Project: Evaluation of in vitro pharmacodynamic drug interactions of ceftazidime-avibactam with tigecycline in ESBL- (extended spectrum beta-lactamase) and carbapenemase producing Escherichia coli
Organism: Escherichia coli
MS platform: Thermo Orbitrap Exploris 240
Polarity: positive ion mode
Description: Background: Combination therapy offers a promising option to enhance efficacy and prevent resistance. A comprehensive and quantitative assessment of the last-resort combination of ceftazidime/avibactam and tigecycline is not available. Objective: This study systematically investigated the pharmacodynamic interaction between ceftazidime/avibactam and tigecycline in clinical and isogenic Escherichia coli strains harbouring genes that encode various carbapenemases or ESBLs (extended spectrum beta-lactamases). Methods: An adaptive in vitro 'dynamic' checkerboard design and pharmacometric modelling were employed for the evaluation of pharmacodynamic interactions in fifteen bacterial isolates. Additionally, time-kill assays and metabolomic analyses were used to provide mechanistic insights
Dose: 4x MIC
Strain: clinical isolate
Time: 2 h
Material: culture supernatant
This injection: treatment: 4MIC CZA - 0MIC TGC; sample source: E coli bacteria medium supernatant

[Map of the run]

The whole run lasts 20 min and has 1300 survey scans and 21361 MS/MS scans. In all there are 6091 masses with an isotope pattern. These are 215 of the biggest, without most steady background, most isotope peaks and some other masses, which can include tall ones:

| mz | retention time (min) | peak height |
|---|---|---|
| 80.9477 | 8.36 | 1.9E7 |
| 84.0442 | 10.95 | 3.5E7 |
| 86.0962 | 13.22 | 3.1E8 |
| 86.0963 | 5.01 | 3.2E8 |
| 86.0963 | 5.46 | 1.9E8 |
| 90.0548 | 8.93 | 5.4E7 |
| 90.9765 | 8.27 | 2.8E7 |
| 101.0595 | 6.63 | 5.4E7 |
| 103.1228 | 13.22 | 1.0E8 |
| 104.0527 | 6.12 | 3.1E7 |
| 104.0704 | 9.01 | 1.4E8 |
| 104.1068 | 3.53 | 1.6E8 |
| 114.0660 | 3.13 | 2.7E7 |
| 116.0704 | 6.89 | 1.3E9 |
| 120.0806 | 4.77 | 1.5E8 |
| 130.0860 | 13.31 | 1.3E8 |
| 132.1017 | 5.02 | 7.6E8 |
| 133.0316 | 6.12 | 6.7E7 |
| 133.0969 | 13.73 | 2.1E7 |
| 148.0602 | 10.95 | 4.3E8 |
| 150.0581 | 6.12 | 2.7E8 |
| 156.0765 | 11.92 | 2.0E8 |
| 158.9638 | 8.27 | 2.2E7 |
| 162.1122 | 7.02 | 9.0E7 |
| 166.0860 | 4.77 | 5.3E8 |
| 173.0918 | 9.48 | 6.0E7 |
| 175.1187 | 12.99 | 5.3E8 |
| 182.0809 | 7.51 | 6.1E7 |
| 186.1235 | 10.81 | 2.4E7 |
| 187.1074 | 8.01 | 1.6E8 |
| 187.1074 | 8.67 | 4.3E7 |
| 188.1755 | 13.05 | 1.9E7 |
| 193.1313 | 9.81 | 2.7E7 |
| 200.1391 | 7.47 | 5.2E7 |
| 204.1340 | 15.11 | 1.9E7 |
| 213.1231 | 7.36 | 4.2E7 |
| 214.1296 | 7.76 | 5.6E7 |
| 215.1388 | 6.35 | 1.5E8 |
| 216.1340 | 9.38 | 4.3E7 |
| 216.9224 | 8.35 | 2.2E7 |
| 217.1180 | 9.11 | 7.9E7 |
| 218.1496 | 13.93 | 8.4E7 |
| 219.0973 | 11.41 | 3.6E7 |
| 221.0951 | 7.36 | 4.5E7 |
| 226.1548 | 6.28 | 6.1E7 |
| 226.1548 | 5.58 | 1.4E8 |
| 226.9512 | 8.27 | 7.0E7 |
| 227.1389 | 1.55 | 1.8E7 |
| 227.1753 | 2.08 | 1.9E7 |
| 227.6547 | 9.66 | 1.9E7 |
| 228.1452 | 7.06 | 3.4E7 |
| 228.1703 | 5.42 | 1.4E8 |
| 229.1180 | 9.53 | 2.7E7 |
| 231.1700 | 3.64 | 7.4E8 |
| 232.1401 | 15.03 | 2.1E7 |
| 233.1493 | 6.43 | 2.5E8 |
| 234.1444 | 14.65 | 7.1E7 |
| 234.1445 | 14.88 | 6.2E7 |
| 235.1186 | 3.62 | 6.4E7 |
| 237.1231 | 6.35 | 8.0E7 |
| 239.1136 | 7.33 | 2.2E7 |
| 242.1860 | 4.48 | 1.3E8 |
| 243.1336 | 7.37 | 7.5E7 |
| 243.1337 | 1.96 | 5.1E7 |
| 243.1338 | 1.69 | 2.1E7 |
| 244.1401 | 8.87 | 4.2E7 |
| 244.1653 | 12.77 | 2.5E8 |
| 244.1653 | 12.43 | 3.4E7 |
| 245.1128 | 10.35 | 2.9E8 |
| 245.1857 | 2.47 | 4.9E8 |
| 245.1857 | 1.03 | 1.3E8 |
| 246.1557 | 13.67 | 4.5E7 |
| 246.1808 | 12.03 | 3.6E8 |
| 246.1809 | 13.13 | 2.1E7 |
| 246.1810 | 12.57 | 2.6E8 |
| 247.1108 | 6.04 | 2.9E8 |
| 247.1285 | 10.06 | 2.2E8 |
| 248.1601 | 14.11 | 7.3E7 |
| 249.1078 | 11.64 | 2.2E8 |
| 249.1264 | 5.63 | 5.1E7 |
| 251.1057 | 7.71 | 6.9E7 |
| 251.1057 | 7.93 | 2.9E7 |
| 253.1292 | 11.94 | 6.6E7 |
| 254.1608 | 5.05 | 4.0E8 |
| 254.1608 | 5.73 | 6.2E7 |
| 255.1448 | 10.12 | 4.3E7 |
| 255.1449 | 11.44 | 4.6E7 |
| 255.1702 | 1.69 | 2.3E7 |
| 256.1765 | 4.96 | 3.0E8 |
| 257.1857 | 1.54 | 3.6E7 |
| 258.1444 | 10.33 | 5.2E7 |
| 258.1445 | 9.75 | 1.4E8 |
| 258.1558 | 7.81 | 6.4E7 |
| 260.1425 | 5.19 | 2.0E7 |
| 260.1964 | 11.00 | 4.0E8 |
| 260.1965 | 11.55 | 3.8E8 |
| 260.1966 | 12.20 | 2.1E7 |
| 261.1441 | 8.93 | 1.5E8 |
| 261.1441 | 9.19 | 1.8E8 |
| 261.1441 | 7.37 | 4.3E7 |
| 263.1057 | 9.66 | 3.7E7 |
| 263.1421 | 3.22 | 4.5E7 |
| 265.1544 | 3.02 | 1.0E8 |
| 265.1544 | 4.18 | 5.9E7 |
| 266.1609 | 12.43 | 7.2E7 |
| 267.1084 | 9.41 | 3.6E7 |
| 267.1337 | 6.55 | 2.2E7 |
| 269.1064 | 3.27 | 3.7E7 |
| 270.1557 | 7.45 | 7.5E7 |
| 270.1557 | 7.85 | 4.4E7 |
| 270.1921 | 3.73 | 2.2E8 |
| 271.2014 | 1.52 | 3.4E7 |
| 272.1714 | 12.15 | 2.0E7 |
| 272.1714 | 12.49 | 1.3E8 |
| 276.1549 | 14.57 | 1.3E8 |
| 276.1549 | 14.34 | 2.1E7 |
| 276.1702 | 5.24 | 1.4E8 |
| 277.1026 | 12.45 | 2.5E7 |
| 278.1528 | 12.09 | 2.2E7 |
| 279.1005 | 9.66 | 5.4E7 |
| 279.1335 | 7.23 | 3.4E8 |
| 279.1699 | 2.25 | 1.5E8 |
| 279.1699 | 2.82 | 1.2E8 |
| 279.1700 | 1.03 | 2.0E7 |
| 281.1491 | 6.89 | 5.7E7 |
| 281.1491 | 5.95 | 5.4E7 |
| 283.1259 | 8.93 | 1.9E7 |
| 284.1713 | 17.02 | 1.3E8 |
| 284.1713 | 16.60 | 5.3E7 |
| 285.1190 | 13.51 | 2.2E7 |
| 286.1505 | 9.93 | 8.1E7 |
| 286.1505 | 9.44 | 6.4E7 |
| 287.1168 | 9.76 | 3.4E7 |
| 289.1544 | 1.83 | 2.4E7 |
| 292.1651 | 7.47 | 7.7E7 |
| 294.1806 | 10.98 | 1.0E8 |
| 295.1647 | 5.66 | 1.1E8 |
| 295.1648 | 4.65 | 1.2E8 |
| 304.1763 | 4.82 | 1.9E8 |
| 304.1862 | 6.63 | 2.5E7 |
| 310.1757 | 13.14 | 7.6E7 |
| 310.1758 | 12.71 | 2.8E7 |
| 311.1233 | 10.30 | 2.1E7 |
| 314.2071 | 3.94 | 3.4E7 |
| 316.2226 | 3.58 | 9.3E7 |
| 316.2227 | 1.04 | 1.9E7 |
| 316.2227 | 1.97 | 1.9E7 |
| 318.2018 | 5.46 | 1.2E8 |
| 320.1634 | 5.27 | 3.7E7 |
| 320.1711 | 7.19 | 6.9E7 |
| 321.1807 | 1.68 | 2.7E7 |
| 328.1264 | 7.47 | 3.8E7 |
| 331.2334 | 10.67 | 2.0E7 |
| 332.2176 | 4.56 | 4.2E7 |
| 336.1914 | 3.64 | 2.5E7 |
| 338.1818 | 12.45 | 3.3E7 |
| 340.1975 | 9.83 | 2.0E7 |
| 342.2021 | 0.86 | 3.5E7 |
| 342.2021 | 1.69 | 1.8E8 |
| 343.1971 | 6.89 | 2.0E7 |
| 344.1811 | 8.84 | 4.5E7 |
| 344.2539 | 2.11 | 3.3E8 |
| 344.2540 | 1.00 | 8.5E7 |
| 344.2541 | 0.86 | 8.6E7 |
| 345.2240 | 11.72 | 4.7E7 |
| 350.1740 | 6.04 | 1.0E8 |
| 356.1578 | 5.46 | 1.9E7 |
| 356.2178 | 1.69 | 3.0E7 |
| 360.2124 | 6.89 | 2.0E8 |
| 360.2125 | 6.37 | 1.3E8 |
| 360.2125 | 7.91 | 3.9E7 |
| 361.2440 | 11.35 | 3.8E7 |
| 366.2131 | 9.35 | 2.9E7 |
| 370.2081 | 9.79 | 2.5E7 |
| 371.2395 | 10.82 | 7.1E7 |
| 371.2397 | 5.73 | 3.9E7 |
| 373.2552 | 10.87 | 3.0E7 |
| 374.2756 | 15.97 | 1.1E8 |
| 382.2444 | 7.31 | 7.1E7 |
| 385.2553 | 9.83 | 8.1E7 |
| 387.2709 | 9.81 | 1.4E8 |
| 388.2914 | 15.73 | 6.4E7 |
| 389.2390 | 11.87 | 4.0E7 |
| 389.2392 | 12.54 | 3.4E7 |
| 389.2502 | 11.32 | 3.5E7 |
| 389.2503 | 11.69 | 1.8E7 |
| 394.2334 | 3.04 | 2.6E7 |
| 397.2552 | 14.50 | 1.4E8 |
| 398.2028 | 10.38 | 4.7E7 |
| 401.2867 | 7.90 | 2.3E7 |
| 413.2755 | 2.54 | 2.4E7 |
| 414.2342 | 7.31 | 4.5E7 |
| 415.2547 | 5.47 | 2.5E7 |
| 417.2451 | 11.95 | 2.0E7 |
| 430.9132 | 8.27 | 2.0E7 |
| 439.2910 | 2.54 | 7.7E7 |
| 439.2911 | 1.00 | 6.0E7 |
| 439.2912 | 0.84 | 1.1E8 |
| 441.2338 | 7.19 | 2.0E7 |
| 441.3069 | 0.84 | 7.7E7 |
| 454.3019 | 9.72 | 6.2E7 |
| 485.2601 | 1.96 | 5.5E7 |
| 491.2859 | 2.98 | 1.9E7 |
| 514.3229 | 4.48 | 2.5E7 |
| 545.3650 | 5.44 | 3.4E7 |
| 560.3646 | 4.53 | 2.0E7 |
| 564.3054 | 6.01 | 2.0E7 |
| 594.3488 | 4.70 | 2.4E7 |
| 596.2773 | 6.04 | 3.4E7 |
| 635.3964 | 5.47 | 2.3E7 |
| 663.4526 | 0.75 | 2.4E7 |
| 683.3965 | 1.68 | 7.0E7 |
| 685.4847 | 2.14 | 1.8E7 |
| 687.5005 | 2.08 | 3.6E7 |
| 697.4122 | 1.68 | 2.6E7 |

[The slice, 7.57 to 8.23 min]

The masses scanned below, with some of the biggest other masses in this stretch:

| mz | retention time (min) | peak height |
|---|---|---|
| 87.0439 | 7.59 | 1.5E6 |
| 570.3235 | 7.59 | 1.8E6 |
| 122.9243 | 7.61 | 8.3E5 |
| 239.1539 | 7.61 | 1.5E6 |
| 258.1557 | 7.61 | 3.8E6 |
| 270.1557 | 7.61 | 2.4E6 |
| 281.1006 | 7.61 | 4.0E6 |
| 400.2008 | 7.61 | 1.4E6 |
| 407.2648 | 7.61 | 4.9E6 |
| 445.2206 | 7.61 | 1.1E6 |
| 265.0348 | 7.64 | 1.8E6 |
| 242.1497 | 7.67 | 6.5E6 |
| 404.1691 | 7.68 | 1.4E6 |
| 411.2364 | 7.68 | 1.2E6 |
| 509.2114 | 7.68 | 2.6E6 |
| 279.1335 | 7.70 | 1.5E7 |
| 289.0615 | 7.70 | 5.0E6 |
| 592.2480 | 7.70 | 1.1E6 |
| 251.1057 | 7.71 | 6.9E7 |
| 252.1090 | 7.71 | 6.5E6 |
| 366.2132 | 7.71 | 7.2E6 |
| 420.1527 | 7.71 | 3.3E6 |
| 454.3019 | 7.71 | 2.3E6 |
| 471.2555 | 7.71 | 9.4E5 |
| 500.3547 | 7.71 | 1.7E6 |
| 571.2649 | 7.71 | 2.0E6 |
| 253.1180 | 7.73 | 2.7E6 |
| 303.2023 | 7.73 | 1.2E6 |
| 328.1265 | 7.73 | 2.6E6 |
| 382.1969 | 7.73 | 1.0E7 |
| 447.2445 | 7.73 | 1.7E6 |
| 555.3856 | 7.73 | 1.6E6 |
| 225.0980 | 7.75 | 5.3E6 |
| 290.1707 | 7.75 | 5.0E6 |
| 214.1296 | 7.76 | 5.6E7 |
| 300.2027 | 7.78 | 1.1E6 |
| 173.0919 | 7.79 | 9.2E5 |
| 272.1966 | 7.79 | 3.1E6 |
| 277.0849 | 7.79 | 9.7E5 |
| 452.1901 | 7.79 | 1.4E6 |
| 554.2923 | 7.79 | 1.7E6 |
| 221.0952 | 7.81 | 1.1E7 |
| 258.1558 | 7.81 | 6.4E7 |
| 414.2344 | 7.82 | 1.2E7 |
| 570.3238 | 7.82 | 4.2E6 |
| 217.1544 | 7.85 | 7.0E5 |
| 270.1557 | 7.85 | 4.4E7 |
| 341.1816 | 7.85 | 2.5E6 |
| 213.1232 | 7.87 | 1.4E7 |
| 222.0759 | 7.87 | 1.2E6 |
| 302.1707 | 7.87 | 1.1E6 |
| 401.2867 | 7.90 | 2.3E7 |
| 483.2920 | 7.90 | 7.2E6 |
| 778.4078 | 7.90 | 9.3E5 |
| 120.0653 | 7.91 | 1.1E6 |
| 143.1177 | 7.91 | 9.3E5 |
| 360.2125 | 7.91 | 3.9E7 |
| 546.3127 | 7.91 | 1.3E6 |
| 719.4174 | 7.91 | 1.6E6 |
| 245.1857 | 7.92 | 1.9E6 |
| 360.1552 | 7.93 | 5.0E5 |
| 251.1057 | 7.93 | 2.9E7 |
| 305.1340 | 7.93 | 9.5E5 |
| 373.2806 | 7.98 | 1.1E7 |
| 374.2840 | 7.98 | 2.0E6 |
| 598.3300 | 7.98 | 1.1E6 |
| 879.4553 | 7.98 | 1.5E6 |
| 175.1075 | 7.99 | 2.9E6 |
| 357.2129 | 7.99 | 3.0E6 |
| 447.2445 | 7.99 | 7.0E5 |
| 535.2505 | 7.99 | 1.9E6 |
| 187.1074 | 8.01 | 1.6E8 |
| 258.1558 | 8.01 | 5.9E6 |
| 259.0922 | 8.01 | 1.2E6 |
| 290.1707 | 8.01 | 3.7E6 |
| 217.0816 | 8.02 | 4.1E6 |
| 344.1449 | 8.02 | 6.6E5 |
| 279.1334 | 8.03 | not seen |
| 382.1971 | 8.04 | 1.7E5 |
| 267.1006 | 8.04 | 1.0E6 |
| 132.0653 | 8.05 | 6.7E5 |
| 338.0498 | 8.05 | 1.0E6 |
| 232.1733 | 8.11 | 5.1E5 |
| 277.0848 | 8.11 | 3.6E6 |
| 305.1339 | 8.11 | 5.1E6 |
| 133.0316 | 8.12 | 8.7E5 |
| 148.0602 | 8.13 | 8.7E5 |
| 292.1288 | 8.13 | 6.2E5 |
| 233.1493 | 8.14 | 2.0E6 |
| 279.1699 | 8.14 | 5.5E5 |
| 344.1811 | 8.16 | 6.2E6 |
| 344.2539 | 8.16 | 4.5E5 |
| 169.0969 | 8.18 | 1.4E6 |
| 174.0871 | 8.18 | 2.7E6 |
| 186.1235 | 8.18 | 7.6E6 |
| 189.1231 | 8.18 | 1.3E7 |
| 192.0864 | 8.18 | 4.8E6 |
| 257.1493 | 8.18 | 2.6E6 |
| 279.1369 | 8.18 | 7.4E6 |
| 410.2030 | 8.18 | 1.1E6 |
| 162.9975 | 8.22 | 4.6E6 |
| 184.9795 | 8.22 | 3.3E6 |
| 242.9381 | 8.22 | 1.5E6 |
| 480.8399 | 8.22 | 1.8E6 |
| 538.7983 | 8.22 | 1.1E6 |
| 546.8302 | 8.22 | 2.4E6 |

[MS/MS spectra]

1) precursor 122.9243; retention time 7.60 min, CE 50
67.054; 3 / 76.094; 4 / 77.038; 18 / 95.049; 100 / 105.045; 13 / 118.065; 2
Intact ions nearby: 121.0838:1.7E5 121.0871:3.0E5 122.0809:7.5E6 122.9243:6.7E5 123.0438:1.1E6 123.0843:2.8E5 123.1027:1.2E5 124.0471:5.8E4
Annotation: Unknown. The spectrum may be mixed.

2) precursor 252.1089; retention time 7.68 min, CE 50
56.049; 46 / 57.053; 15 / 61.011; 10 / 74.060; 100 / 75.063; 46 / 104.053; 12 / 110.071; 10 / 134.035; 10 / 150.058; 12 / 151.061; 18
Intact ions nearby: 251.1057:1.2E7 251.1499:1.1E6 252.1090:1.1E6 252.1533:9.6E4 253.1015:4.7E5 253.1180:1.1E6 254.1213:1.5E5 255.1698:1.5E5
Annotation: Likely Thr-Met, CSCCC(NC(=O)C(N)C(C)O)C(=O)O or a close isomer (C9H18N2O4S, [M+H]+). Likely class: Carboxylic acids and derivatives. What was isolated is the M+1 isotope of that ion.

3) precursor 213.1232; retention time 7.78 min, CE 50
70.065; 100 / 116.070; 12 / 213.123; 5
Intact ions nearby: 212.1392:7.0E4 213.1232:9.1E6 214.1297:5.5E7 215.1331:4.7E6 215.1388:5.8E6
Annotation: Likely Pro-Pro, O=C(O)C1CCCN1C(=O)C1CCCN1 or a close isomer (C10H16N2O3, [M+H]+). Likely class: Carboxylic acids and derivatives.
Peaks:
m/z 70.065 C4H8N+
m/z 116.070 C5H10NO2+ loss of C5H7NO
m/z 213.123 precursor

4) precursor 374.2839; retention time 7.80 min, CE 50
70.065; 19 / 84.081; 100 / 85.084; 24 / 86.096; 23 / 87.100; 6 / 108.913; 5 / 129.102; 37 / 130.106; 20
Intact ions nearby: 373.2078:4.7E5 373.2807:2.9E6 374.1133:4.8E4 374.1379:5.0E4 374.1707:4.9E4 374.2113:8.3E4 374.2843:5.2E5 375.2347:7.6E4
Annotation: [M+H]+ of C18H36N4O4; a weak lead is Leu-Lys-Leu, CC(C)CC(N)C(=O)NC(CCCCN)C(=O)NC(CC(C)C)C(=O)O or something close to it. Likely class: Polypeptides. What was isolated is the M+1 isotope of that ion.

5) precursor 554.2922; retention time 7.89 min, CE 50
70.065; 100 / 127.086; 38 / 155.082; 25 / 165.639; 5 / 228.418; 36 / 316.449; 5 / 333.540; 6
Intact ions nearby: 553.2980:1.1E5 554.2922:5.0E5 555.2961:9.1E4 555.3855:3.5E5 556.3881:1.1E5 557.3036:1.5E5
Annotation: Likely formula C24H39N7O8 ([M+H]+, ion C24H40N7O8+). Likely class: Polypeptides.
Ranked candidates for C24H39N7O8 [M+H]+:
CC(NC(=O)C1CCCN1C(=O)CNC(=O)C(NC(=O)C1CCCN1C(=O)CN)C(C)C)C(=O)NCC(=O)O (in silico), p=13%
none of these, p=87%
Peaks:
m/z 70.065 C4H8N+
m/z 127.086 C6H11N2O+
m/z 155.082 C7H11N2O2+

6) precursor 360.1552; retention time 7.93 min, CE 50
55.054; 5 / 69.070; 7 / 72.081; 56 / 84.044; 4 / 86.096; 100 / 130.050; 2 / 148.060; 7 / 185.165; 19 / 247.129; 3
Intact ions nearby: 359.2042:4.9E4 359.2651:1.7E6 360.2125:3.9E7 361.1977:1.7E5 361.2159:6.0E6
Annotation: Candidate ion formulas, none certain: C18H22N3O5+, score 0.90. If right, neutral C18H21N3O5, [M+H]+. If C18H22N3O5+: fragment formulas: 148.060 C5H10NO4+, 86.096 C5H12N+, 84.044 C4H6NO+, 72.081 C4H10N+, 69.070 C5H9+, 55.054 C4H7+. The spectrum may be mixed.

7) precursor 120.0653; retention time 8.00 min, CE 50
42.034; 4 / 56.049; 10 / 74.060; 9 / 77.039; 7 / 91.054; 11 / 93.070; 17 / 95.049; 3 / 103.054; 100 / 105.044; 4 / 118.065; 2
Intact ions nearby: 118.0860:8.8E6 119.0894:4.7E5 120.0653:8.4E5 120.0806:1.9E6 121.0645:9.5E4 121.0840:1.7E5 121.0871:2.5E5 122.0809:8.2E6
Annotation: Composition C4H10NO3+; not identified further. The spectrum may be mixed.

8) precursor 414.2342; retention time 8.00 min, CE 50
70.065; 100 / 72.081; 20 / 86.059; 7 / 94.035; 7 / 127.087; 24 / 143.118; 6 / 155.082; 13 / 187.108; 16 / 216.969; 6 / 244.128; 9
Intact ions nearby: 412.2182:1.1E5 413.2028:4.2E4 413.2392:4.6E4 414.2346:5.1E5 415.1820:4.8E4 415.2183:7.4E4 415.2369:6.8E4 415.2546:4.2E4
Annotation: [M+H]+ of C18H31N5O6; a weak lead is CC(N)C(=O)NC(C(=O)NCC(=O)N1CCCC1C(=O)NC(C)C(=O)O)C(C)C or something close to it. Likely class: Polypeptides.
Ranked candidates for C18H31N5O6 [M+H]+:
CC(N)C(=O)NC(C(=O)NCC(=O)N1CCCC1C(=O)NC(C)C(=O)O)C(C)C, p=39%
CC(NC(=O)C1CCCN1C(=O)CNC(=O)C(C)NC(=O)C(N)C(C)C)C(=O)O (in silico), p=3%
none of these, p=58%
Peaks:
m/z 70.065 C4H8N+
m/z 72.081 C4H10N+
m/z 86.059 C4H8NO+
m/z 127.087 C6H11N2O+
m/z 143.118 C7H15N2O+
m/z 155.082 C7H11N2O2+
m/z 187.108 C8H15N2O3+
m/z 244.128 C10H18N3O4+

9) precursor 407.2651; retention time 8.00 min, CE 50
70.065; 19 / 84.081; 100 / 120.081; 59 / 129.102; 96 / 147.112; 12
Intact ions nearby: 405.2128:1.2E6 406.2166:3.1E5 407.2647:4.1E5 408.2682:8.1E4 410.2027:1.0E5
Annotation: [M+H]+ of C21H34N4O4; a weak lead is Lys-Phe-Leu, CC(C)CC(NC(=O)C(Cc1ccccc1)NC(=O)C(N)CCCCN)C(=O)O or something close to it. Likely class: Polypeptides.
Ranked candidates for C21H34N4O4 [M+H]+:
Lys-Phe-Leu, CC(C)CC(NC(=O)C(Cc1ccccc1)NC(=O)C(N)CCCCN)C(=O)O, p=8%
Lys-Phe-Ile, CCC(C)C(NC(=O)C(Cc1ccccc1)NC(=O)C(N)CCCCN)C(=O)O, p=5%
none of these, p=87%
Peaks:
m/z 70.065 C4H8N+
m/z 84.081 C5H10N+
m/z 120.081 C8H10N+
m/z 129.102 C6H13N2O+
m/z 147.112 C6H15N2O2+

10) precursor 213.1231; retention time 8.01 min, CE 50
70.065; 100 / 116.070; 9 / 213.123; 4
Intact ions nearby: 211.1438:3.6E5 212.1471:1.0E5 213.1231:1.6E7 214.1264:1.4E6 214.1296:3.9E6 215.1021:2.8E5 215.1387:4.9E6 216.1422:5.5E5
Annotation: [M+H]+ of C10H16N2O3; a weak lead is Pro-Pro, O=C(O)C1CCCN1C(=O)C1CCCN1 or something close to it. Likely class: Carboxylic acids and derivatives.
Peaks:
m/z 70.065 C4H8N+
m/z 116.070 C5H10NO2+ loss of C5H7NO
m/z 213.123 precursor

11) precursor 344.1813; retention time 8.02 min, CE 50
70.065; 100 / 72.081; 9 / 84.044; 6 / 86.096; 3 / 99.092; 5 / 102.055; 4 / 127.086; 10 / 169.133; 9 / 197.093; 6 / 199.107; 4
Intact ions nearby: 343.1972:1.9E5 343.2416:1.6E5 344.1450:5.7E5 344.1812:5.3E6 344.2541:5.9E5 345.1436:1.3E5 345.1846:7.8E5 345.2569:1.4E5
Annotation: [M+H]+ of C15H25N3O6; a weak lead is Pro-Glu-Val, CC(C)C(NC(=O)C(CCC(=O)O)NC(=O)C1CCCN1)C(=O)O or something close to it.
Peaks:
m/z 70.065 C4H8N+
m/z 72.081 C4H10N+
m/z 84.044 C4H6NO+
m/z 99.092 C5H11N2+
m/z 102.055 C4H8NO2+
m/z 127.086 C6H11N2O+
m/z 169.133 C9H17N2O+
m/z 197.093 C9H13N2O3+
m/z 199.107 C9H15N2O3+

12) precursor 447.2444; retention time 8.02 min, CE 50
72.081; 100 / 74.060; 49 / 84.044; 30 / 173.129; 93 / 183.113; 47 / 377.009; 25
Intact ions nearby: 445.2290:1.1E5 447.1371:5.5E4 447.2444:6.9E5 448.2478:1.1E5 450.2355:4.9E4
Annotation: Tentative composition C19H35N4O8+.
Peaks:
m/z 72.081 C4H10N+
m/z 74.060 C3H8NO+
m/z 84.044 C4H6NO+
m/z 173.129 C8H17N2O2+
m/z 183.113 C9H15N2O2+

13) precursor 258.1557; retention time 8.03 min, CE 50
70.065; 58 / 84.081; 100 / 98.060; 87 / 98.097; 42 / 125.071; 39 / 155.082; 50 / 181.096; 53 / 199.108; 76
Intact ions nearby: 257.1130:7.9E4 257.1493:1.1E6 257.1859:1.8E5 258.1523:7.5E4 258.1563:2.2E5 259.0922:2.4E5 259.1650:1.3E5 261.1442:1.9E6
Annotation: Likely formula C10H19N5O3 ([M+H]+, ion C10H20N5O3+). A better scan would help confirm this.
Ranked candidates for C10H19N5O3 [M+H]+:
CC(O)C1NC(=O)C(CCCNC(=N)N)NC1=O (in silico), p=20%
none of these, p=80%
Peaks:
m/z 70.065 C4H8N+
m/z 84.081 C5H10N+
m/z 98.060 C5H8NO+
m/z 98.097 C6H12N+
m/z 125.071 C6H9N2O+
m/z 155.082 C7H11N2O2+
m/z 181.096 C9H13N2O2+ loss of CH7N3O
m/z 199.108 C9H15N2O3+ loss of CH5N3

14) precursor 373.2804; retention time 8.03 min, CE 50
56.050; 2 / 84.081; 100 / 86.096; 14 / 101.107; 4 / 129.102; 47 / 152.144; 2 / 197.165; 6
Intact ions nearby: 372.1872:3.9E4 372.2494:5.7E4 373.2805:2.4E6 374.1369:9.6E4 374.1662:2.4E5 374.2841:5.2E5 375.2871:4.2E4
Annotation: [M+H]+ of C18H36N4O4; a weak lead is Leu-Lys-Leu, CC(C)CC(N)C(=O)NC(CCCCN)C(=O)NC(CC(C)C)C(=O)O or something close to it. Likely class: Polypeptides.
Peaks:
m/z 84.081 C5H10N+
m/z 86.096 C5H12N+
m/z 101.107 C5H13N2+
m/z 129.102 C6H13N2O+
m/z 197.165 C11H21N2O+

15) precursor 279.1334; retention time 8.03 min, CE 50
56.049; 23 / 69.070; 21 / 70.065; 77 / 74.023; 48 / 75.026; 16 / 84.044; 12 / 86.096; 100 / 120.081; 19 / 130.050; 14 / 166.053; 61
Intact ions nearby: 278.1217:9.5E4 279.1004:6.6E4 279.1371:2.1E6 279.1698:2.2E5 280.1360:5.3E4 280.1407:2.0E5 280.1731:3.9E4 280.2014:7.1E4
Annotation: Tentative composition C14H19N2O4+. This ion alone may not settle the call.
Peaks:
m/z 56.049 C3H6N+
m/z 69.070 C5H9+
m/z 70.065 C4H8N+
m/z 74.023 C2H4NO2+
m/z 84.044 C4H6NO+
m/z 86.096 C5H12N+
m/z 120.081 C8H10N+
m/z 130.050 C5H8NO3+
m/z 166.053 C11H6N2+•

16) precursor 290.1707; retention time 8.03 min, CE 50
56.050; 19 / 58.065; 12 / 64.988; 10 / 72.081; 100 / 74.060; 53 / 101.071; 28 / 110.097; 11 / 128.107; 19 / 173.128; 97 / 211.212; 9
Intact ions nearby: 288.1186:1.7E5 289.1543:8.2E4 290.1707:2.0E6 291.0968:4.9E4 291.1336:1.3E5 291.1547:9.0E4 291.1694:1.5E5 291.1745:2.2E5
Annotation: [M+H]+ of C12H23N3O5; a weak lead is Thr-Val-Ala, CC(NC(=O)C(NC(=O)C(N)C(C)O)C(C)C)C(=O)O or something close to it.
Peaks:
m/z 56.050 C3H6N+
m/z 58.065 C3H8N+
m/z 72.081 C4H10N+
m/z 74.060 C3H8NO+
m/z 101.071 C4H9N2O+
m/z 110.097 C7H12N+
m/z 128.107 C7H14NO+
m/z 173.128 C8H17N2O2+

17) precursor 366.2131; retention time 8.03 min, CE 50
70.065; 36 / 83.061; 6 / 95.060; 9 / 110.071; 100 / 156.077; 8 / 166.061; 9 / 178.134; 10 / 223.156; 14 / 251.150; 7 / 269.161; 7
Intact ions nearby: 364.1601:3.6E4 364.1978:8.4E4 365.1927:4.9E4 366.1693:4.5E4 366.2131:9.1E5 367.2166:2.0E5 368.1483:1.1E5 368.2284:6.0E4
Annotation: Likely formula C17H27N5O4 ([M+H]+, ion C17H28N5O4+). Likely class: Carboxylic acids and derivatives.
Ranked candidates for C17H27N5O4 [M+H]+:
CC(C)CC(NC(=O)C(Cc1cnc[nH]1)NC(=O)C1CCCN1)C(=O)O, p=29%
CCC(C)C(NC(=O)C(Cc1cnc[nH]1)NC(=O)C1CCCN1)C(=O)O, p=14%
none of these, p=57%
Peaks:
m/z 70.065 C4H8N+
m/z 83.061 C4H7N2+
m/z 95.060 C5H7N2+
m/z 110.071 C5H8N3+
m/z 156.077 C6H10N3O2+
m/z 166.061 C7H8N3O2+
m/z 178.134 C10H16N3+
m/z 223.156 C11H19N4O+
m/z 251.150 C12H19N4O2+

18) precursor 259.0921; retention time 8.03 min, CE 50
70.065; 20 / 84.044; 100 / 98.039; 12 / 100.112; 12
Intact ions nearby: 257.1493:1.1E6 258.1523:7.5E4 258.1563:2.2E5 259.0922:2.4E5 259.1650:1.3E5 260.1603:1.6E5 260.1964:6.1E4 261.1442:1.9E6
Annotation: Composition C10H15N2O6+; not identified further. Likely class: Carboxylic acids and derivatives.
Ranked candidates:
PyroGlu-Glu, O=C(O)CCC(NC(=O)C1CCC(=O)N1)C(=O)O as [M+H]+, p=11%
.gamma.-Glutamyl-L-glutamic Acid, NC(CCC(=O)NC(CCC(=O)O)C(=O)O)C(=O)O as [M+H-H2O]+, p=3%
none of these, p=86%
Peaks:
m/z 70.065 C4H8N+
m/z 84.044 C4H6NO+

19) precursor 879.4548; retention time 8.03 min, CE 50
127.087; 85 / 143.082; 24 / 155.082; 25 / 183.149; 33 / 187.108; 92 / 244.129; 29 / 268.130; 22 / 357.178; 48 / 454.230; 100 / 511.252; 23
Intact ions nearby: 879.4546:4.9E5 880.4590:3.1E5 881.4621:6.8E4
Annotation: Tentative composition C39H63N10O13+.
Peaks:
m/z 127.087 C6H11N2O+
m/z 143.082 C6H11N2O2+
m/z 155.082 C7H11N2O2+
m/z 183.149 C10H19N2O+
m/z 187.108 C8H15N2O3+
m/z 244.129 C10H18N3O4+
m/z 357.178 C16H21N8O2+

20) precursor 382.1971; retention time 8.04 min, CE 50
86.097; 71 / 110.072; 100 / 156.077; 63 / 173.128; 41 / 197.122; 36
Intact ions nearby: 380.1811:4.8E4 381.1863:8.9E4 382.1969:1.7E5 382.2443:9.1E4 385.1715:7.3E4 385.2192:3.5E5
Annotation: Likely formula C18H27N3O6 ([M+H]+, ion C18H28N3O6+). A better scan would help confirm this.
Peaks:
m/z 86.097 C5H12N+
m/z 110.072 C5H8N3+
m/z 156.077 C6H10N3O2+
m/z 173.128 C8H17N2O2+

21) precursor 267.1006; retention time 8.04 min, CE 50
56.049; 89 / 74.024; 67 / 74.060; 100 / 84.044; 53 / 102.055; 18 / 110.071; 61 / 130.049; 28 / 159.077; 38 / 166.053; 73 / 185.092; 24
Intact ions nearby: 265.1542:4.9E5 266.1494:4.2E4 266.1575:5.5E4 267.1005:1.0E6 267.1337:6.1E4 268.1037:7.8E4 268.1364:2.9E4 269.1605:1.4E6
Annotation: Likely formula C9H18N2O5S ([M+H]+, ion C9H19N2O5S+). Likely class: Carboxylic acids and derivatives.
Ranked candidates for C9H18N2O5S [M+H]+:
CC(O)C(N)C(=O)NC(CCS(C)=O)C(=O)O, p=17%
none of these, p=83%
Peaks:
m/z 56.049 C3H6N+
m/z 74.024 C2H4NO2+
m/z 74.060 C3H8NO+
m/z 84.044 C4H6NO+
m/z 102.055 C4H8NO2+
m/z 130.049 C5H8NO3+
m/z 159.077 C6H11N2O3+
m/z 166.053 C5H12NO3S+
m/z 185.092 C8H13N2O3+

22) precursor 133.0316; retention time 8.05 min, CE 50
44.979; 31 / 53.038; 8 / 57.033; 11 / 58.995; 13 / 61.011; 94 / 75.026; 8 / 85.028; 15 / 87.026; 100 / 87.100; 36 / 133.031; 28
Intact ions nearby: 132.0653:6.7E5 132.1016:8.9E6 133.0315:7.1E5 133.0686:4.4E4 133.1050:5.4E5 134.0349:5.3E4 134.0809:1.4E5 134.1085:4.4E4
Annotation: Likely formula C5H8O2S ([M+H]+, ion C5H9O2S+).
Ranked candidates for C5H8O2S [M+H]+:
3-methylsulfanyloxolan-2-one, CSC1CCOC1=O, p=19%
none of these, p=81%
Peaks:
m/z 44.979 CHS+ loss of C4H8O2
m/z 53.038 C4H5+ loss of CH4O2S
m/z 57.033 C3H5O+ loss of C2H4OS
m/z 58.995 C2H3S+ loss of C3H6O2
m/z 61.011 C2H5S+ loss of C3H4O2
m/z 75.026 C3H7S+ loss of C2H2O2
m/z 85.028 C4H5O2+ loss of CH4S
m/z 87.026 C4H7S+ loss of CH2O2
m/z 133.031 precursor

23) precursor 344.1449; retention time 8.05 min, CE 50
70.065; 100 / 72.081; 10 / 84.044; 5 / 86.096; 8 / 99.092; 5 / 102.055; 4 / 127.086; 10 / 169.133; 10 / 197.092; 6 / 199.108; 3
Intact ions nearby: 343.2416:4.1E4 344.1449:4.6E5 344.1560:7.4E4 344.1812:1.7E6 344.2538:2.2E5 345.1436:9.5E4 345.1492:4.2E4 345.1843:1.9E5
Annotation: Likely formula C14H21N3O7 ([M+H]+, ion C14H22N3O7+).
Peaks:
m/z 70.065 C4H8N+
m/z 72.081 C4H10N+
m/z 84.044 C4H6NO+
m/z 86.096 C5H12N+
m/z 99.092 C5H11N2+
m/z 102.055 C4H8NO2+
m/z 127.086 C6H11N2O+
m/z 169.133 C9H17N2O+
m/z 197.092 C9H13N2O3+

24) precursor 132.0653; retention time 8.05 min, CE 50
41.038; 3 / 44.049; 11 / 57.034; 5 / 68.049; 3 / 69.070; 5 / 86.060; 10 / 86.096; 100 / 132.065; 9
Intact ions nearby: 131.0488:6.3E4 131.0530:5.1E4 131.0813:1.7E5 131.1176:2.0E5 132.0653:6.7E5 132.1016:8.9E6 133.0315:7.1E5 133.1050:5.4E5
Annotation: Composition C5H10NO3+; not identified further. Much of the strong signal is not assigned to this ion. The spectrum may be mixed.

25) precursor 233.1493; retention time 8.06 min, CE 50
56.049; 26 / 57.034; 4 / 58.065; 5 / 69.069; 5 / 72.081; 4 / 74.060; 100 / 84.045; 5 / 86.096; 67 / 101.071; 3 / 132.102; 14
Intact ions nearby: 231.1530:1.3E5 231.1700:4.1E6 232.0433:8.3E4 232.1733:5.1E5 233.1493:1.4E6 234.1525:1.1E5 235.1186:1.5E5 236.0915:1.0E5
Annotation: Likely formula C10H20N2O4 ([M+H]+, ion C10H21N2O4+). Likely class: Carboxylic acids and derivatives.
Peaks:
m/z 56.049 C3H6N+
m/z 57.034 C3H5O+
m/z 58.065 C3H8N+
m/z 69.069 C5H9+
m/z 72.081 C4H10N+
m/z 74.060 C3H8NO+
m/z 84.045 C4H6NO+
m/z 86.096 C5H12N+
m/z 132.102 C6H14NO2+

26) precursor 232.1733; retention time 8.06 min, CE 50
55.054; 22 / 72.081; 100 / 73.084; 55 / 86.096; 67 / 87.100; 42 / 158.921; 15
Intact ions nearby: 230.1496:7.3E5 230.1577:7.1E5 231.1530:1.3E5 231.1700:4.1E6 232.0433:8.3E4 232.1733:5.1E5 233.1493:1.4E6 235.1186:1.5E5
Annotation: [M+H]+ of C11H22N2O3; a weak lead is ValylIsoleucine, CCC(C)C(NC(=O)C(N)C(C)C)C(=O)O or something close to it. Likely class: Carboxylic acids and derivatives. What was isolated is the M+1 isotope of that ion.

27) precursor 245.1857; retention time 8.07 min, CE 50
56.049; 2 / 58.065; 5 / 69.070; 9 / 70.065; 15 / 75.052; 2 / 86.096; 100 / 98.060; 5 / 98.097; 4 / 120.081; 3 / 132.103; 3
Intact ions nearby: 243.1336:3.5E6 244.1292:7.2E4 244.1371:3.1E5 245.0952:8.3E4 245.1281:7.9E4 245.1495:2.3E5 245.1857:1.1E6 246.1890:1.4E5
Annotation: [M+H]+ of C12H24N2O3; a weak lead is H-Leu-Ile-OH, CCC(C)C(NC(=O)C(N)CC(C)C)C(=O)O or something close to it. Likely class: Carboxylic acids and derivatives.
Peaks:
m/z 58.065 C3H8N+
m/z 69.070 C5H9+
m/z 70.065 C4H8N+
m/z 86.096 C5H12N+
m/z 98.060 C5H8NO+
m/z 98.097 C6H12N+

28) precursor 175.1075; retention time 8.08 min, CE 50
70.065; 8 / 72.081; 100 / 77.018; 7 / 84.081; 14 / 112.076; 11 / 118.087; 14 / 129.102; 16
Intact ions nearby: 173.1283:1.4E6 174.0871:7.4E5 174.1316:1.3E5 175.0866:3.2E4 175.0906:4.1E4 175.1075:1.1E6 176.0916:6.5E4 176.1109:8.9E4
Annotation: [M+H]+ of C7H14N2O3; a weak lead is Gly-Val, CC(C)C(NC(=O)CN)C(=O)O or something close to it. Likely class: Carboxylic acids and derivatives.
Peaks:
m/z 70.065 C4H8N+
m/z 72.081 C4H10N+
m/z 84.081 C5H10N+ loss of C2H5NO3
m/z 112.076 C6H10NO+ loss of CH5NO2
m/z 118.087 C5H12NO2+ loss of C2H3NO
m/z 129.102 C6H13N2O+ loss of CH2O2

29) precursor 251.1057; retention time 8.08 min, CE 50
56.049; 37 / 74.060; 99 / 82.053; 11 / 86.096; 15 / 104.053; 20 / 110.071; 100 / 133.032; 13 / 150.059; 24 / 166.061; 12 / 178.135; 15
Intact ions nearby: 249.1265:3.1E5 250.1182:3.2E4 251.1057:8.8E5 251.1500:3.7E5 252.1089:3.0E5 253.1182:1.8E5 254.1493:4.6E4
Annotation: By mass alone: 110.071 C5H8N3+, 86.096 C5H12N+, 74.060 C3H8NO+, 56.049 C3H6N+. Often a marker: 110.071 (histidine immonium), 86.096 (leucine or isoleucine immonium); isomers are possible.

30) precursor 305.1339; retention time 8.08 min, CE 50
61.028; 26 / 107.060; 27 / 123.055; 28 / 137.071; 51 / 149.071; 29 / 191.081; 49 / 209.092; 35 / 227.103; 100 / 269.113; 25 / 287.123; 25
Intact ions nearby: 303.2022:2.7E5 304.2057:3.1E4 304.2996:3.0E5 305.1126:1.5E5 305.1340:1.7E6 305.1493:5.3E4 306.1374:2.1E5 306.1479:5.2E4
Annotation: Likely Deoxyfructosazine, OCC(O)C(O)Cc1cnc(C(O)C(O)C(O)CO)cn1 or a close isomer (C12H20N2O7, [M+H]+). Likely class: Diazines.
Ranked candidates for C12H20N2O7 [M+H]+:
Deoxyfructosazine, OCC(O)C(O)Cc1cnc(C(O)C(O)C(O)CO)cn1, p=31%
OCC(O)C(O)Cc1cncc(C(O)C(O)C(O)CO)n1, p=11%
none of these, p=58%
Peaks:
m/z 61.028 C2H5O2+
m/z 107.060 C6H7N2+
m/z 123.055 C6H7N2O+
m/z 137.071 C7H9N2O+
m/z 149.071 C8H9N2O+
m/z 191.081 C10H11N2O2+
m/z 209.092 C10H13N2O3+
m/z 227.103 C10H15N2O4+ loss of C2H6O3
m/z 269.113 C12H17N2O5+ loss of 2 H2O
m/z 287.123 C12H19N2O6+ loss of H2O

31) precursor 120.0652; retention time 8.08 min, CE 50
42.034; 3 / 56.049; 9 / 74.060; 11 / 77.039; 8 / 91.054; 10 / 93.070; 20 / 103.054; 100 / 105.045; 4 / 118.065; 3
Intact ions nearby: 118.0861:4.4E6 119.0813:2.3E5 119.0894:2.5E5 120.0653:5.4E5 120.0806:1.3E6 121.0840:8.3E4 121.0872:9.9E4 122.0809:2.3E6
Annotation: Composition C4H10NO3+; not identified further. The spectrum may be mixed.

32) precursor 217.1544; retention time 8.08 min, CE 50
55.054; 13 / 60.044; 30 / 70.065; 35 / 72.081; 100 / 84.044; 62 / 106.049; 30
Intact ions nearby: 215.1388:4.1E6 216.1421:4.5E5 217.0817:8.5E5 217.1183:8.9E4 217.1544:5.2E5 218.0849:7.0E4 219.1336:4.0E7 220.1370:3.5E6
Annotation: Likely formula C10H20N2O3 ([M+H]+, ion C10H21N2O3+). Likely class: Carboxylic acids and derivatives.
Peaks:
m/z 55.054 C4H7+
m/z 60.044 C2H6NO+
m/z 70.065 C4H8N+
m/z 72.081 C4H10N+
m/z 84.044 C4H6NO+
m/z 106.049 C3H8NO3+

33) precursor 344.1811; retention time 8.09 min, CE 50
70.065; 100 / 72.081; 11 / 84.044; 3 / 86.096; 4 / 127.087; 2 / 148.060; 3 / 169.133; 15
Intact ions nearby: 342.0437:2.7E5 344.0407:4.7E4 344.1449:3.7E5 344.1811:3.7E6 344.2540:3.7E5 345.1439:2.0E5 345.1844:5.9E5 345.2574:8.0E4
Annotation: [M+H]+ of C15H25N3O6; a weak lead is Pro-Glu-Val, CC(C)C(NC(=O)C(CCC(=O)O)NC(=O)C1CCCN1)C(=O)O or something close to it.
Peaks:
m/z 70.065 C4H8N+
m/z 72.081 C4H10N+
m/z 86.096 C5H12N+
m/z 169.133 C9H17N2O+

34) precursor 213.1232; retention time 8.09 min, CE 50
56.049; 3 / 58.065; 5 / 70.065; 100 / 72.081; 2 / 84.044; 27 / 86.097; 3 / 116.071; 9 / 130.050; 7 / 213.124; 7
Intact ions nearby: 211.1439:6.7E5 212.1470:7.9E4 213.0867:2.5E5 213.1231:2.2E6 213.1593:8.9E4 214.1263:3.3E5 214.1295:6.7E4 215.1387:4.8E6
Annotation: [M+H]+ of C10H16N2O3; a weak lead is Pro-Pro, O=C(O)C1CCCN1C(=O)C1CCCN1 or something close to it. Likely class: Carboxylic acids and derivatives.
Peaks:
m/z 58.065 C3H8N+
m/z 70.065 C4H8N+
m/z 84.044 C4H6NO+
m/z 116.071 C5H10NO2+ loss of C5H7NO
m/z 130.050 C5H8NO3+ loss of C5H9N
m/z 213.124 precursor

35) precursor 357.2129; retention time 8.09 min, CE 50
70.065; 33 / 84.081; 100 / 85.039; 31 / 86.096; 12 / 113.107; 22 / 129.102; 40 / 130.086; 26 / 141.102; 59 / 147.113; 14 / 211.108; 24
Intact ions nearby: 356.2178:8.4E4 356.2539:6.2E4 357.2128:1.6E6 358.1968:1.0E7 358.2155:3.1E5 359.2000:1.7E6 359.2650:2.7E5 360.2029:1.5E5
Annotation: Likely formula C16H28N4O5 ([M+H]+, ion C16H29N4O5+).
Ranked candidates for C16H28N4O5 [M+H]+:
PyroGlu-Val-Lys, CC(C)C(NC(=O)C1CCC(=O)N1)C(=O)NC(CCCCN)C(=O)O, p=26%
none of these, p=74%
Peaks:
m/z 70.065 C4H8N+
m/z 84.081 C5H10N+
m/z 85.039 C3H5N2O+
m/z 86.096 C5H12N+
m/z 113.107 C6H13N2+
m/z 129.102 C6H13N2O+
m/z 130.086 C6H12NO2+
m/z 141.102 C7H13N2O+
m/z 147.113 C6H15N2O2+
m/z 211.108 C10H15N2O3+

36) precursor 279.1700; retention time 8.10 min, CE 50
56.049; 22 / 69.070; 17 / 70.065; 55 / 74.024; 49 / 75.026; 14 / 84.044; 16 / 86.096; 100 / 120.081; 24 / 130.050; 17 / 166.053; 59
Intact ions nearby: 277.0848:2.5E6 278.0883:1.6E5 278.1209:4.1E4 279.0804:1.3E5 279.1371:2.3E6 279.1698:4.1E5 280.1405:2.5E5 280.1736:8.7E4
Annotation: Composition C15H23N2O3+; not identified further. Likely class: Carboxylic acids and derivatives.
Ranked candidates for C15H22N2O3 [M+H]+:
H-Ile-Phe, CCC(C)C(N)C(=O)NC(Cc1ccccc1)C(=O)O, p=6%
H-Leu-Phe-OH, CC(C)CC(N)C(=O)NC(Cc1ccccc1)C(=O)O, p=4%
none of these, p=90%
Peaks:
m/z 56.049 C3H6N+
m/z 69.070 C5H9+
m/z 70.065 C4H8N+
m/z 74.024 C2H4NO2+
m/z 84.044 C4H6NO+
m/z 86.096 C5H12N+
m/z 120.081 C8H10N+
m/z 130.050 C5H8NO3+

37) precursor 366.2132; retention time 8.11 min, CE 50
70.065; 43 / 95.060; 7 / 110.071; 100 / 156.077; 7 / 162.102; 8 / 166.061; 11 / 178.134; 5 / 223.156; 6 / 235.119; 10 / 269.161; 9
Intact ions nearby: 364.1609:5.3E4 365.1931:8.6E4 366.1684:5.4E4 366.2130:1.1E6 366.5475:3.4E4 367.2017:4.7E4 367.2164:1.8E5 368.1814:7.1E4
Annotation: Likely formula C17H27N5O4 ([M+H]+, ion C17H28N5O4+). Likely class: Carboxylic acids and derivatives.
Ranked candidates for C17H27N5O4 [M+H]+:
CC(C)CC(NC(=O)C(Cc1cnc[nH]1)NC(=O)C1CCCN1)C(=O)O, p=29%
CCC(C)C(NC(=O)C(Cc1cnc[nH]1)NC(=O)C1CCCN1)C(=O)O, p=14%
none of these, p=57%
Peaks:
m/z 70.065 C4H8N+
m/z 95.060 C5H7N2+
m/z 110.071 C5H8N3+
m/z 156.077 C6H10N3O2+
m/z 162.102 C9H12N3+
m/z 166.061 C7H8N3O2+
m/z 178.134 C10H16N3+
m/z 223.156 C11H19N4O+
m/z 235.119 C11H15N4O2+
m/z 269.161 C12H21N4O3+ loss of C5H7NO

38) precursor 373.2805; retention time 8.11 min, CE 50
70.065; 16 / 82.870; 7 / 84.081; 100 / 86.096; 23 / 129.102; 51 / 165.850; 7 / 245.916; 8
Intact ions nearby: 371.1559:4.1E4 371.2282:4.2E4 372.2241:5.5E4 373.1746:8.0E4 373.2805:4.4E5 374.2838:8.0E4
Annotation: [M+H]+ of C18H36N4O4; a weak lead is Leu-Lys-Leu, CC(C)CC(N)C(=O)NC(CCCCN)C(=O)NC(CC(C)C)C(=O)O or something close to it. Likely class: Polypeptides.
Peaks:
m/z 70.065 C4H8N+
m/z 84.081 C5H10N+
m/z 86.096 C5H12N+
m/z 129.102 C6H13N2O+

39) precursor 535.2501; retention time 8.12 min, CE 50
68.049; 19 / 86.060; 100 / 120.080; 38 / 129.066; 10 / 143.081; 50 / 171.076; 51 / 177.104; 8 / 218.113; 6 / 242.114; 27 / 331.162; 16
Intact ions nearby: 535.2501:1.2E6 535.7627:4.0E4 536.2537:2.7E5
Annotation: Likely formula C24H34N6O8 ([M+H]+, ion C24H35N6O8+). Likely class: Carboxylic acids and derivatives.
Ranked candidates for C24H34N6O8 [M+H]+:
CC(NC(=O)C(C)NC(=O)CNC(=O)C1CC(O)CN1C(=O)C(Cc1ccccc1)NC(=O)CN)C(=O)O (in silico), p=19%
none of these, p=81%
Peaks:
m/z 68.049 C4H6N+
m/z 86.060 C4H8NO+
m/z 120.080 C8H10N+
m/z 129.066 C5H9N2O2+
m/z 143.081 C6H11N2O2+
m/z 171.076 C7H11N2O3+
m/z 218.113 C8H16N3O4+
m/z 242.114 C10H16N3O4+
m/z 331.162 C15H25NO7+•

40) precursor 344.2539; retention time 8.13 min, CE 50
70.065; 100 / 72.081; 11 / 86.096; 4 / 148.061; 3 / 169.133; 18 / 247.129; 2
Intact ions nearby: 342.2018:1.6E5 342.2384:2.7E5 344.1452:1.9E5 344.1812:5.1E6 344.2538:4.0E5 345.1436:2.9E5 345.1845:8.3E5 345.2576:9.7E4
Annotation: Tentative composition C17H34N3O4+. The spectrum may be mixed.
Peaks:
m/z 70.065 C4H8N+
m/z 72.081 C4H10N+
m/z 169.133 C9H17N2O+

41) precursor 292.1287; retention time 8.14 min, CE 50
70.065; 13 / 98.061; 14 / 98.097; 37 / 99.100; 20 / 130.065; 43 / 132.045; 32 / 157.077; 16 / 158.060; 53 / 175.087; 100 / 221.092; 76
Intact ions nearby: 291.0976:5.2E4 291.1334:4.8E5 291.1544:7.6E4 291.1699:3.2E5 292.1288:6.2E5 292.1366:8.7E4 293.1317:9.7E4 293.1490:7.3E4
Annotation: Likely formula C14H17N3O4 ([M+H]+, ion C14H18N3O4+). Likely class: Carboxylic acids and derivatives.
Ranked candidates for C14H17N3O4 [M+H]+:
CC(N)C(=O)NC(CC1C(=O)Nc2ccccc21)C(=O)O (in silico), p=6%
CC(NC(=O)C(N)CC1C(=O)Nc2ccccc21)C(=O)O (in silico), p=4%
none of these, p=90%
Peaks:
m/z 70.065 C4H8N+
m/z 98.061 C5H8NO+
m/z 98.097 C6H12N+
m/z 130.065 C9H8N+
m/z 132.045 C8H6NO+
m/z 157.077 C10H9N2+
m/z 158.060 C10H8NO+
m/z 175.087 C10H11N2O+
m/z 221.092 C11H13N2O3+ loss of C3H5NO

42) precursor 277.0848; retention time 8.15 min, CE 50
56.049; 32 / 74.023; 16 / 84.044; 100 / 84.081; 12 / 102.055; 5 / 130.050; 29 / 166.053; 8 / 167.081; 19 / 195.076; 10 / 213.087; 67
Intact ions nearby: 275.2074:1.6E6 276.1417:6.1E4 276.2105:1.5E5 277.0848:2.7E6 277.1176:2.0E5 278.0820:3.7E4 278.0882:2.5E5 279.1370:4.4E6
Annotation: Composition C10H17N2O5S+; not identified further. Likely class: Carboxylic acids and derivatives.
Peaks:
m/z 56.049 C3H6N+
m/z 74.023 C2H4NO2+
m/z 84.044 C4H6NO+
m/z 84.081 C5H10N+
m/z 102.055 C4H8NO2+
m/z 130.050 C5H8NO3+
m/z 166.053 C5H12NO3S+
m/z 167.081 C8H11N2O2+
m/z 195.076 C9H11N2O3+
m/z 213.087 C9H13N2O4+ loss of CH4OS

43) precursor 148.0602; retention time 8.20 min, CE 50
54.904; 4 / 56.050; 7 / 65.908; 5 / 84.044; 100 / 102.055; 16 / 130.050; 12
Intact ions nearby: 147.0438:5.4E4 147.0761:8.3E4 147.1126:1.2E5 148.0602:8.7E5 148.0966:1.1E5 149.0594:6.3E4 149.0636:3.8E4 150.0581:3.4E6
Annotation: glutamic acid, NC(CCC(=O)O)C(=O)O; C5H9NO4, [M+H]+. No standard was run. Likely class: Carboxylic acids and derivatives.
Ranked candidates for C5H9NO4 [M+H]+:
glutamic acid, NC(CCC(=O)O)C(=O)O, p=93%
none of these, p=7%
Peaks:
m/z 56.050 C3H6N+ loss of C2H4O4
m/z 84.044 C4H6NO+ loss of CH2O2 + H2O
m/z 102.055 C4H8NO2+ loss of CH2O2
m/z 130.050 C5H8NO3+ loss of H2O

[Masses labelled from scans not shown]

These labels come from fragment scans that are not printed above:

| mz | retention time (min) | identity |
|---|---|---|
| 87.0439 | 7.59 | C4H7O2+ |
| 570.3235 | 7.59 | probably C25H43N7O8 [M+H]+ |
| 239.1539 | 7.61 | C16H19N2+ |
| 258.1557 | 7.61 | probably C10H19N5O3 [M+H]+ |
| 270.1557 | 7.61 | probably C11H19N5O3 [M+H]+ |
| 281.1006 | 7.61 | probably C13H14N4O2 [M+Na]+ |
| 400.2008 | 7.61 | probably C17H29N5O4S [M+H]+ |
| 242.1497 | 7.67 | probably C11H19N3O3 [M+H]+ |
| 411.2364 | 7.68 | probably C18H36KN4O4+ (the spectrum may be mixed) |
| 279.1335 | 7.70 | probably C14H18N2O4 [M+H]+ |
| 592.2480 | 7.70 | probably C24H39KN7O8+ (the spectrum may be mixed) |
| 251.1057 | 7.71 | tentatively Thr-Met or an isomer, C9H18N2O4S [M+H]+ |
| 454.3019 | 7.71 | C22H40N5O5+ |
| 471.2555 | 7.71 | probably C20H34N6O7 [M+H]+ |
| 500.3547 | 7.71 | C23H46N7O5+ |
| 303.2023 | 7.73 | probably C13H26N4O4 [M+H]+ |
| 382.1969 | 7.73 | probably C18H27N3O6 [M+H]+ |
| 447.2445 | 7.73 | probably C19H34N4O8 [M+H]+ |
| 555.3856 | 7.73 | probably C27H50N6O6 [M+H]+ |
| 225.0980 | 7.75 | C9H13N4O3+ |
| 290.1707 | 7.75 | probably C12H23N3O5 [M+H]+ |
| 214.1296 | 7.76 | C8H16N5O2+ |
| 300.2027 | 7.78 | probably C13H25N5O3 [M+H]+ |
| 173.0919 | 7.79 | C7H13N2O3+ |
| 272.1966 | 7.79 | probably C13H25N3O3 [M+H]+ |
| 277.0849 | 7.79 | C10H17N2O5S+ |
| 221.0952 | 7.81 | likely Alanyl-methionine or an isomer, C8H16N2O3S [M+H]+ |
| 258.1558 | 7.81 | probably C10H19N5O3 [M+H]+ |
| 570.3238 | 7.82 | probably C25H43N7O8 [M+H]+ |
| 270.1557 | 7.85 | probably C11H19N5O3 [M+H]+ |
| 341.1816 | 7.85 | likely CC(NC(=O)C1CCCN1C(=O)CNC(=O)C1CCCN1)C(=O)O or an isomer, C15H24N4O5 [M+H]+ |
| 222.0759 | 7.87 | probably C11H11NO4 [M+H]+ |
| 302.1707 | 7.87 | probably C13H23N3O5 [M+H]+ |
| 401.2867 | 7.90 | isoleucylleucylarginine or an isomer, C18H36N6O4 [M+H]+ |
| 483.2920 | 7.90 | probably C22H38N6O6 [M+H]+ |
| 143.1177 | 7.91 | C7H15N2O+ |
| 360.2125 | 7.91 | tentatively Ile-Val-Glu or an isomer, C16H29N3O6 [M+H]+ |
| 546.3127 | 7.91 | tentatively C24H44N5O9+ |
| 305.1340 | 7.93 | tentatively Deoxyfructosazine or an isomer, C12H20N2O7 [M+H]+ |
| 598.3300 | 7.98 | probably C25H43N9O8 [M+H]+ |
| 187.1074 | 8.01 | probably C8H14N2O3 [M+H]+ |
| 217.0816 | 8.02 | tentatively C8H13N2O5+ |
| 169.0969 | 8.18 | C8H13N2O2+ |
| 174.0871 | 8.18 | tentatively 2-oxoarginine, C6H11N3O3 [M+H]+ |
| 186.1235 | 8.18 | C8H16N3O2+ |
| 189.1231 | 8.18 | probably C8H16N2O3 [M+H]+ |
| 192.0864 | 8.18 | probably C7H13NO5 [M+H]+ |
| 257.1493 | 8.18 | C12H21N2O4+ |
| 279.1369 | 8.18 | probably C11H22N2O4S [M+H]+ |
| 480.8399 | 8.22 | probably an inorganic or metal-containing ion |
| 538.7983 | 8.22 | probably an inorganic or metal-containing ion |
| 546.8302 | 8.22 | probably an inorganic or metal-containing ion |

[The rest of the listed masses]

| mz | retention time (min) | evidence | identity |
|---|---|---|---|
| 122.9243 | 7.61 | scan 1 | not assigned |
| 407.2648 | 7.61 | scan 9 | tentatively Lys-Phe-Leu or an isomer, C21H34N4O4 [M+H]+ |
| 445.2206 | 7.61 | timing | probably [M+K]+ of the molecule that gives 407.2648 (tentatively Lys-Phe-Leu or an isomer) |
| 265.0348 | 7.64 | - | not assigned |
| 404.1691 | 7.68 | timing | probably [M+K]+ of the molecule that gives 366.2132 (C17H27N5O4) |
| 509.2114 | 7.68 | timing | probably [M+K]+ of the molecule that gives 471.2555 (C20H34N6O7) |
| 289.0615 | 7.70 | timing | probably [M+K]+ of the molecule that gives 251.1057 (tentatively Thr-Met or an isomer) |
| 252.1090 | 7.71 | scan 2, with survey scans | probably an isotope peak of 251.1057 |
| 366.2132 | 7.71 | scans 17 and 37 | probably C17H27N5O4 [M+H]+ |
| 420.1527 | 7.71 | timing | probably [M+K]+ of the molecule that gives 382.1969 (C18H27N3O6) |
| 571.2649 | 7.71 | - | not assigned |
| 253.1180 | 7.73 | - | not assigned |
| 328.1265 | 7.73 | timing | probably [M+K]+ of the molecule that gives 290.1707 (C12H23N3O5) |
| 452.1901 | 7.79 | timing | probably [M+K]+ of the molecule that gives 414.2344 (C18H31N5O6) |
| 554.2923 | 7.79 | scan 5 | probably C24H39N7O8 [M+H]+ |
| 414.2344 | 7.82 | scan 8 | tentatively CC(N)C(=O)NC(C(=O)NCC(=O)N1CCCC1C(=O)NC(C)C(=O)O)C(C)C or an isomer, C18H31N5O6 [M+H]+ |
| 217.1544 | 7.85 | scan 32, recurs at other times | probably C10H20N2O3 [M+H]+ (perhaps background, or a peak's tail) |
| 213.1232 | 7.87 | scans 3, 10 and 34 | likely Pro-Pro or an isomer, C10H16N2O3 [M+H]+ |
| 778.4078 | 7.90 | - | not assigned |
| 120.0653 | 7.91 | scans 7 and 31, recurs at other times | probably C4H10NO3+ (the spectrum may be mixed) (perhaps background, or a peak's tail) |
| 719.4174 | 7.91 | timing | probably [2M+H]+ of the molecule that gives 360.2125 (tentatively Ile-Val-Glu or an isomer) |
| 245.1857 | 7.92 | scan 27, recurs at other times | tentatively H-Leu-Ile-OH or an isomer, C12H24N2O3 [M+H]+ (perhaps background, or a peak's tail) |
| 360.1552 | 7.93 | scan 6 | not assigned |
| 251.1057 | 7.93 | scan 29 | not assigned |
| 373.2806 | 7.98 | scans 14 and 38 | tentatively Leu-Lys-Leu or an isomer, C18H36N4O4 [M+H]+ |
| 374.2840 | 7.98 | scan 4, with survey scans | probably an isotope peak of 373.2806 |
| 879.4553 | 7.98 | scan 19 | tentatively C39H63N10O13+ |
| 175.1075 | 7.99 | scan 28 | tentatively Gly-Val or an isomer, C7H14N2O3 [M+H]+ |
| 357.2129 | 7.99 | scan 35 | probably C16H28N4O5 [M+H]+ |
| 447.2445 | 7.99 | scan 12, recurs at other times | tentatively C19H35N4O8+ (perhaps background, or a peak's tail) |
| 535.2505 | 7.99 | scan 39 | probably C24H34N6O8 [M+H]+ |
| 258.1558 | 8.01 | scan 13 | probably C10H19N5O3 [M+H]+ |
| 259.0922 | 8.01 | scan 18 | C10H15N2O6+ |
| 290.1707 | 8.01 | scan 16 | tentatively Thr-Val-Ala or an isomer, C12H23N3O5 [M+H]+ |
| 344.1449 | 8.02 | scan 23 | probably C14H21N3O7 [M+H]+ |
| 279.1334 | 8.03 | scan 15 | tentatively C14H19N2O4+ (not in the survey scan, so doubtful) |
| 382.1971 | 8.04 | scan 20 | probably C18H27N3O6 [M+H]+ |
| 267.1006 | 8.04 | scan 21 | probably C9H18N2O5S [M+H]+ |
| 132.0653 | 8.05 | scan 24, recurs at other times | probably C5H10NO3+ (the spectrum may be mixed) (perhaps background, or a peak's tail) |
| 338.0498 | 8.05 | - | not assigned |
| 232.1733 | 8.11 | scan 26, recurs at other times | perhaps an isotope peak of C11H23N2O3+ (perhaps background, or a peak's tail) |
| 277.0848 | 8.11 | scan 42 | C10H17N2O5S+ |
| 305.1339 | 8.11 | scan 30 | likely Deoxyfructosazine or an isomer, C12H20N2O7 [M+H]+ |
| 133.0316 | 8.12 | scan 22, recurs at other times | probably C5H8O2S [M+H]+ (perhaps background, or a peak's tail) |
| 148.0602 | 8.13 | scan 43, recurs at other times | glutamic acid, C5H9NO4 [M+H]+ (perhaps background, or a peak's tail) |
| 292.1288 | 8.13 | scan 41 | probably C14H17N3O4 [M+H]+ |
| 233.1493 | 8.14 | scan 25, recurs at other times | probably C10H20N2O4 [M+H]+ (perhaps background, or a peak's tail) |
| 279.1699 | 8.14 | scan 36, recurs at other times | C15H23N2O3+ (perhaps background, or a peak's tail) |
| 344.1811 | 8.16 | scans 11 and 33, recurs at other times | tentatively Pro-Glu-Val or an isomer, C15H25N3O6 [M+H]+ (perhaps background, or a peak's tail) |
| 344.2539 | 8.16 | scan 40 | tentatively C17H34N3O4+ (the spectrum may be mixed) |
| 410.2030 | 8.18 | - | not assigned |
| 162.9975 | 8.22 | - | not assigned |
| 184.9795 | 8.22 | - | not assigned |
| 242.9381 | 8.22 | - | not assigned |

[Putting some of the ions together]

- At 7.61 min, 2 masses probably come from one molecule, tentatively Lys-Phe-Leu or an isomer (C21H34N4O4): 407.2648 [M+H]+ and 445.2206 [M+K]+.
- At 7.71 min, 2 masses probably come from one molecule, tentatively Thr-Met or an isomer (C9H18N2O4S): 251.1057 [M+H]+ and 289.0615 [M+K]+.
- At 7.71 min, 2 masses probably come from one molecule, C17H27N5O4: 366.2132 [M+H]+ and 404.1691 [M+K]+.
- At 7.71 min, 2 masses probably come from one molecule, C20H34N6O7: 471.2555 [M+H]+ and 509.2114 [M+K]+.
- At 7.73 min, 2 masses probably come from one molecule, C18H27N3O6: 382.1969 [M+H]+ and 420.1527 [M+K]+.
- At 7.75 min, 2 masses probably come from one molecule, C12H23N3O5: 290.1707 [M+H]+ and 328.1265 [M+K]+.
- At 7.82 min, 2 masses probably come from one molecule, tentatively CC(N)C(=O)NC(C(=O)NCC(=O)N1CCCC1C(=O)NC(C)C(=O)O)C(C)C or an isomer (C18H31N5O6): 414.2344 [M+H]+ and 452.1901 [M+K]+.
- At 7.91 min, 2 masses probably come from one molecule, tentatively Ile-Val-Glu or an isomer (C16H29N3O6): 360.2125 [M+H]+ and 719.4174 [2M+H]+.